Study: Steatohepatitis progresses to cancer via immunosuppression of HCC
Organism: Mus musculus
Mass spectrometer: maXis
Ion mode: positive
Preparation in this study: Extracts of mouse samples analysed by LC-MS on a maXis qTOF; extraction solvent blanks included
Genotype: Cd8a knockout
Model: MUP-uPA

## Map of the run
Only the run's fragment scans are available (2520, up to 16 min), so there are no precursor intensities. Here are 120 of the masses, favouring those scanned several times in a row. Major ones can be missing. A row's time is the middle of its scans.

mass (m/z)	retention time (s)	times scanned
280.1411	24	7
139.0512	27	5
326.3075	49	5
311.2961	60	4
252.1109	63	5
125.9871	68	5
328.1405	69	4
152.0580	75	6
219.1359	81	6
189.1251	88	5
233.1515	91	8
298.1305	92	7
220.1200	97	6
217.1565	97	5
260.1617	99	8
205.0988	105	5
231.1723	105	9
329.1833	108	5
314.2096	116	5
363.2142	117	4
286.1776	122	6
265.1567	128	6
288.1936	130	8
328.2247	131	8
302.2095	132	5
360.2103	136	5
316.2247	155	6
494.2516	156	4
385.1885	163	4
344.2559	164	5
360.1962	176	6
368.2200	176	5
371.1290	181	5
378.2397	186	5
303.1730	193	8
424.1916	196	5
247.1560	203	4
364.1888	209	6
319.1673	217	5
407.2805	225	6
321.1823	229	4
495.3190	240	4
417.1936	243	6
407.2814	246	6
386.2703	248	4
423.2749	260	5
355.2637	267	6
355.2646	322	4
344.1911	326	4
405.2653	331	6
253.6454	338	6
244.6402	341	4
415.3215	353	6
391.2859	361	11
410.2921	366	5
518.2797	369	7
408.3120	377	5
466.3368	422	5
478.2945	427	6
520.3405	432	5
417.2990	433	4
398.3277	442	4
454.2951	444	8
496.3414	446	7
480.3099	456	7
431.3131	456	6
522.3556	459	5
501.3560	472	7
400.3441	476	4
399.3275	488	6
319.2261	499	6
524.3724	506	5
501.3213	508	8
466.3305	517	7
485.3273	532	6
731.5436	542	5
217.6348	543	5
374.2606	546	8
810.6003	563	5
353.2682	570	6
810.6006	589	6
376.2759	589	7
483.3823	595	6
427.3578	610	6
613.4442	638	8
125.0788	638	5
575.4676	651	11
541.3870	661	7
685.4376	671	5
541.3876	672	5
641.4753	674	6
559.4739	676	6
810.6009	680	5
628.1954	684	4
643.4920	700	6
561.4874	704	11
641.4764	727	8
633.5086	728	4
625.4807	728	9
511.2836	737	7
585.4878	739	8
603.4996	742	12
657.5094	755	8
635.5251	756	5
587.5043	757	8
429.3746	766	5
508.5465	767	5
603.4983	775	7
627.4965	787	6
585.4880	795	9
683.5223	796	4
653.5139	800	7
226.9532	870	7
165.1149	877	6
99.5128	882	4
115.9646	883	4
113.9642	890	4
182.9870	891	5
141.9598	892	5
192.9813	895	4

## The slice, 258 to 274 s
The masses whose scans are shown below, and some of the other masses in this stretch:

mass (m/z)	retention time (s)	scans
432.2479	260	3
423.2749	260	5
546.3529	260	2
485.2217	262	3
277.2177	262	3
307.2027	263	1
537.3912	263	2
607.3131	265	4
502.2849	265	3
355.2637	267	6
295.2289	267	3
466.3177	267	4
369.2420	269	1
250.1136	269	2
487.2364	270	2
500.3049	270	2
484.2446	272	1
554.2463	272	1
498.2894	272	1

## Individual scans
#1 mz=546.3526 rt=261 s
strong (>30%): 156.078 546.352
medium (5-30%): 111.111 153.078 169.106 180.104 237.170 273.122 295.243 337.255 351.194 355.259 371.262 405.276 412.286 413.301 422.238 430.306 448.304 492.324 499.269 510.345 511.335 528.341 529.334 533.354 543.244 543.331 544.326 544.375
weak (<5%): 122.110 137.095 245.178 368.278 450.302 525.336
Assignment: Tentative composition C30H48N3O6+. This scan alone may not settle the call. (p = 0.79).
Peak assignments:
153.078 = C5H13O5+
156.078 = C6H10N3O2+
180.104 = C10H14NO2+
237.170 = C11H25O5+
337.255 = C24H33O+
351.194 = C18H27N2O5+
355.259 = C19H35N2O4+
430.306 = C25H40N3O3+
448.304 = C26H42NO5+ loss of C4H6N2O
492.324 = C30H42N3O3+ loss of 3 H2O
528.341 = C30H46N3O5+ loss of H2O
529.334 = C30H45N2O6+ loss of NH3
546.352 = C30H48N3O6+ precursor

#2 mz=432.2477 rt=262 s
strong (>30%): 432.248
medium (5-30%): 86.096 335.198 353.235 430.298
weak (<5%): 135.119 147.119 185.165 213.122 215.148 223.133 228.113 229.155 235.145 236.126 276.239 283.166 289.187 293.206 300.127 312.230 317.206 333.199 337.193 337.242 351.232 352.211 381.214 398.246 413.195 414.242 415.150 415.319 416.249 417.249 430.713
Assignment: Ion C21H35N3NaO5+, likely [M+Na]+ of C21H35N3O5; structure open. Another ion of the same compound would help confirm this. (p = 0.83).
Peak assignments:
86.096 = C5H12N+
135.119 = C10H15+
147.119 = C11H15+
185.165 = C10H21N2O+
289.187 = C15H26N2NaO2+
337.242 = C20H33O4+ loss of CH2N3NaO
351.232 = C19H31N2O4+ loss of C2H4NNaO
414.242 = C21H33N3NaO4+ loss of H2O
432.248 = C21H35N3NaO5+ precursor

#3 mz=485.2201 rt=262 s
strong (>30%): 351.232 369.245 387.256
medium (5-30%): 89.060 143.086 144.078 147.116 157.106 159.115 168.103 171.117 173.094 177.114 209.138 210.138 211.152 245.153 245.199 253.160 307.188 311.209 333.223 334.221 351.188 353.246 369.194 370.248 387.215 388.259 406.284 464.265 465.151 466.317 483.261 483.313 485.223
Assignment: Tentative composition C24H37O8S+. This scan alone may not settle the call. (p = 0.79).
Peak assignments:
89.060 = C4H9O2+
143.086 = C11H11+
147.116 = C11H15+
157.106 = C9H17S+
171.117 = C13H15+
177.114 = C8H17O4+
211.152 = C13H23S+
245.153 = C16H21O2+
253.160 = C18H21O+
307.188 = C18H27O4+
333.223 = C21H33OS+
351.188 = C16H31O6S+
369.245 = C21H37O3S+
387.215 = C23H31O5+
387.256 = C24H35O4+ loss of H2O4S
485.223 = C24H37O8S+ precursor

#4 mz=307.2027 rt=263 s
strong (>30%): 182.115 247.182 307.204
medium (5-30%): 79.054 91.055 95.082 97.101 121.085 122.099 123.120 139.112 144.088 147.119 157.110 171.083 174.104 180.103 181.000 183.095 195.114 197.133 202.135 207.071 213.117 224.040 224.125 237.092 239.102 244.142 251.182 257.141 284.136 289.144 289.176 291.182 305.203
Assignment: Tentative composition C17H27N2O3+. This scan alone may not settle the call.

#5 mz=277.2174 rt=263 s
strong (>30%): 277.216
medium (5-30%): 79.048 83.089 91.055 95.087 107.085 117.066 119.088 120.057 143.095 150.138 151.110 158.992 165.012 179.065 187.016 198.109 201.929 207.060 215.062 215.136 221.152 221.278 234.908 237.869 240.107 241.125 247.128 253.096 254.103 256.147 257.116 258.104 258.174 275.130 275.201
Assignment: Tentative composition C18H29O2+. Some main peaks are unassigned, so the spectrum may be mixed.

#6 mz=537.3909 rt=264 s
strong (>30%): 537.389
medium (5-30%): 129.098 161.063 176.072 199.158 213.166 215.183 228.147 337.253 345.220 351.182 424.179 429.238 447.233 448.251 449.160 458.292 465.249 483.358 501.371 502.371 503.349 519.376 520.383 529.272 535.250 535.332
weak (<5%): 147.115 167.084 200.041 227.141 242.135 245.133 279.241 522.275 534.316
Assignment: Tentative composition C30H53N2O6+.

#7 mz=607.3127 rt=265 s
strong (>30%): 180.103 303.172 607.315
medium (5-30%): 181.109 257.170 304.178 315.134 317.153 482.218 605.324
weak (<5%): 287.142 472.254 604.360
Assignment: Ion C33H43N4O7+, likely [M+H]+ of C33H42N4O7; structure open. (p = 0.73).
Peak assignments:
180.103 = C10H14NO2+
472.254 = C30H34NO4+
482.218 = C27H32NO7+
607.315 = C33H43N4O7+ precursor

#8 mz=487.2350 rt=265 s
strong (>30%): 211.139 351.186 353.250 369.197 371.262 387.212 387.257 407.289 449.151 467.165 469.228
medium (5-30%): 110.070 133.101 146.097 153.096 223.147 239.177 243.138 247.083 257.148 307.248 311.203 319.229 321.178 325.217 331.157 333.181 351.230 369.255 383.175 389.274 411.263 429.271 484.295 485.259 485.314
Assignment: Tentative composition C24H39O8S+. This scan alone may not settle the call. (p = 0.72).
Peak assignments:
133.101 = C10H13+
223.147 = C17H19+
243.138 = C16H19O2+
247.083 = C10H15O7+
321.178 = C15H29O5S+
325.217 = C22H29O2+
331.157 = C16H27O5S+
353.250 = C21H37O2S+
371.262 = C21H39O3S+
389.274 = C24H37O4+ loss of H2O4S
469.228 = C24H37O7S+ loss of H2O

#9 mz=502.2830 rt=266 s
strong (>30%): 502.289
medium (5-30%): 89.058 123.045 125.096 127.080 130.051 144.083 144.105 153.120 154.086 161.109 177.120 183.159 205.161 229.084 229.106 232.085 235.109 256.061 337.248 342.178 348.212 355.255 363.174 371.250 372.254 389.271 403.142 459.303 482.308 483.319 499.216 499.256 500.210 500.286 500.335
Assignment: Tentative composition C26H40N5O3S+. This scan alone may not settle the call. (p = 0.69).
Peak assignments:
123.045 = C7H7O2+
125.096 = C8H13O+
130.051 = C5H8NO3+
154.086 = C8H12NO2+
161.109 = C10H13N2+
229.106 = C15H17S+
235.109 = C12H15N2O3+
337.248 = C19H33N2O3+
342.178 = C18H24N5S+
355.255 = C18H35N4OS+
363.174 = C19H27N2O3S+
502.289 = C26H40N5O3S+ precursor

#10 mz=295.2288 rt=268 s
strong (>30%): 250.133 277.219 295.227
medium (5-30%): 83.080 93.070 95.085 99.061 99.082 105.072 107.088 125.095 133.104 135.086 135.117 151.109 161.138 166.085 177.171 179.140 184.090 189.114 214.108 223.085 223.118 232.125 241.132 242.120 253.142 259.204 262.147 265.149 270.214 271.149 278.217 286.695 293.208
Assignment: Ion C18H31O3+, likely [M+H]+ of C18H30O3; structure open. Some main peaks are unassigned, so the spectrum may be mixed.

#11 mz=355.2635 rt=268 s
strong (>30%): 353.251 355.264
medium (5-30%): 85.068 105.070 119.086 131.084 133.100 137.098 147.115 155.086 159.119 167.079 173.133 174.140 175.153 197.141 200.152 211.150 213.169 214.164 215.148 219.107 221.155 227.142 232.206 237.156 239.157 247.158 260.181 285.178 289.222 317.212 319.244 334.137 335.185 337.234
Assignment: Ion formula C24H35O2+; adduct and structure open. This scan alone may not settle the call.

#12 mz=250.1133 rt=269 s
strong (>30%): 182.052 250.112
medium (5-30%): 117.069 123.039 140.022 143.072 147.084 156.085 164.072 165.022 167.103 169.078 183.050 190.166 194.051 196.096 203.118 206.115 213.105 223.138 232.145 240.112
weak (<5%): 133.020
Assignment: [M+H]+ of C11H15N5S; best candidate, uncertain: N-(3-methylbut-2-enyl)-2-methylsulfanyl-7H-purin-6-amine, CSc1nc(NCC=C(C)C)c2[nH]cnc2n1. This scan alone may not settle the call. (p = 0.54).
Peak assignments:
156.085 = C8H14NS+ loss of C3H2N4
165.022 = C6H5N4S+ loss of C5H11N
182.052 = C6H8N5S+ loss of C5H8
194.051 = C7H8N5S+ loss of C4H8
250.112 = C11H16N5S+ precursor
Chance of each structure for C11H15N5S [M+H]+:
N-(3-methylbut-2-enyl)-2-methylsulfanyl-7H-purin-6-amine, CSc1nc(NCC=C(C)C)c2[nH]cnc2n1 54%
not listed 46%

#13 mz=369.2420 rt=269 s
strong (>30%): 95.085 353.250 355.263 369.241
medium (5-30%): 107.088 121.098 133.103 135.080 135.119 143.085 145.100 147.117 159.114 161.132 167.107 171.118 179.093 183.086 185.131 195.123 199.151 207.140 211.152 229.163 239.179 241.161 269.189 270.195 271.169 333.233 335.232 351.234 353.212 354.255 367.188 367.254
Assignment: Tentative composition C24H33O3+.

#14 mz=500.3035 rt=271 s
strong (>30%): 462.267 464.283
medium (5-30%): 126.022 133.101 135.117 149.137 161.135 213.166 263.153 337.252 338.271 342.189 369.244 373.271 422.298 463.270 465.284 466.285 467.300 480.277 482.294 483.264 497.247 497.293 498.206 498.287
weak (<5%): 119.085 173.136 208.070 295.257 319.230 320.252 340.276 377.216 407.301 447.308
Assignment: Tentative composition C26H46NO6S+.

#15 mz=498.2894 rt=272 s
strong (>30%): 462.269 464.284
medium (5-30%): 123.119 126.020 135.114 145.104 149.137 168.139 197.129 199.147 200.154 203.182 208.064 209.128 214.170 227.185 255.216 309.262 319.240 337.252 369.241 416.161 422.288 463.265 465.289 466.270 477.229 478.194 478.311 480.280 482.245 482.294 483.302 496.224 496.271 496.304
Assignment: Tentative composition C26H44NO6S+.

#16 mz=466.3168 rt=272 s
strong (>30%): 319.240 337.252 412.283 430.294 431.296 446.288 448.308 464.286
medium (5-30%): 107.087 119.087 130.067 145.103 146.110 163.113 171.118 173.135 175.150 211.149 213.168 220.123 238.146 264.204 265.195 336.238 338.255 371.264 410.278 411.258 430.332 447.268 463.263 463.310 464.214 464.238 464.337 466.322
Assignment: Tentative composition C26H44NO6+. (p = 0.61).
Peak assignments:
107.087 = C8H11+
119.087 = C9H11+
130.067 = C9H8N+
145.103 = C11H13+
163.113 = C11H15O+
171.118 = C13H15+
175.150 = C13H19+
211.149 = C16H19+
238.146 = C13H20NO3+
319.240 = C24H31+
336.238 = C16H34NO6+
337.252 = C24H33O+
371.264 = C24H35O3+
430.294 = C26H40NO4+ loss of 2 H2O
448.308 = C26H42NO5+ loss of H2O
466.322 = C26H44NO6+ precursor

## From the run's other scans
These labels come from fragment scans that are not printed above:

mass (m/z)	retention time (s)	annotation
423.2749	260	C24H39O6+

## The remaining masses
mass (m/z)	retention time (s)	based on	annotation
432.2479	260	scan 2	probably C21H35N3O5 [M+Na]+
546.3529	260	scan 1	tentatively C30H48N3O6+
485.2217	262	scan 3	tentatively C24H37O8S+
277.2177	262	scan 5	tentatively C18H29O2+ (the spectrum may be mixed)
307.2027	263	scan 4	tentatively C17H27N2O3+
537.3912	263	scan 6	tentatively C30H53N2O6+
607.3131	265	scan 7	probably C33H42N4O7 [M+H]+
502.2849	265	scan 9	tentatively C26H40N5O3S+
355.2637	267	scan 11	probably C24H35O2+
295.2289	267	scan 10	probably C18H30O3 [M+H]+ (the spectrum may be mixed)
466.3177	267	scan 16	tentatively C26H44NO6+
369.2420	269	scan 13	tentatively C24H33O3+
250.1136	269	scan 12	tentatively N-(3-methylbut-2-enyl)-2-methylsulfanyl-7H-purin-6-amine, C11H15N5S [M+H]+
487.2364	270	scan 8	tentatively C24H39O8S+
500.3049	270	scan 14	tentatively C26H46NO6S+
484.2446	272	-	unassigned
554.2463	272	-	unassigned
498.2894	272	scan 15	tentatively C26H44NO6S+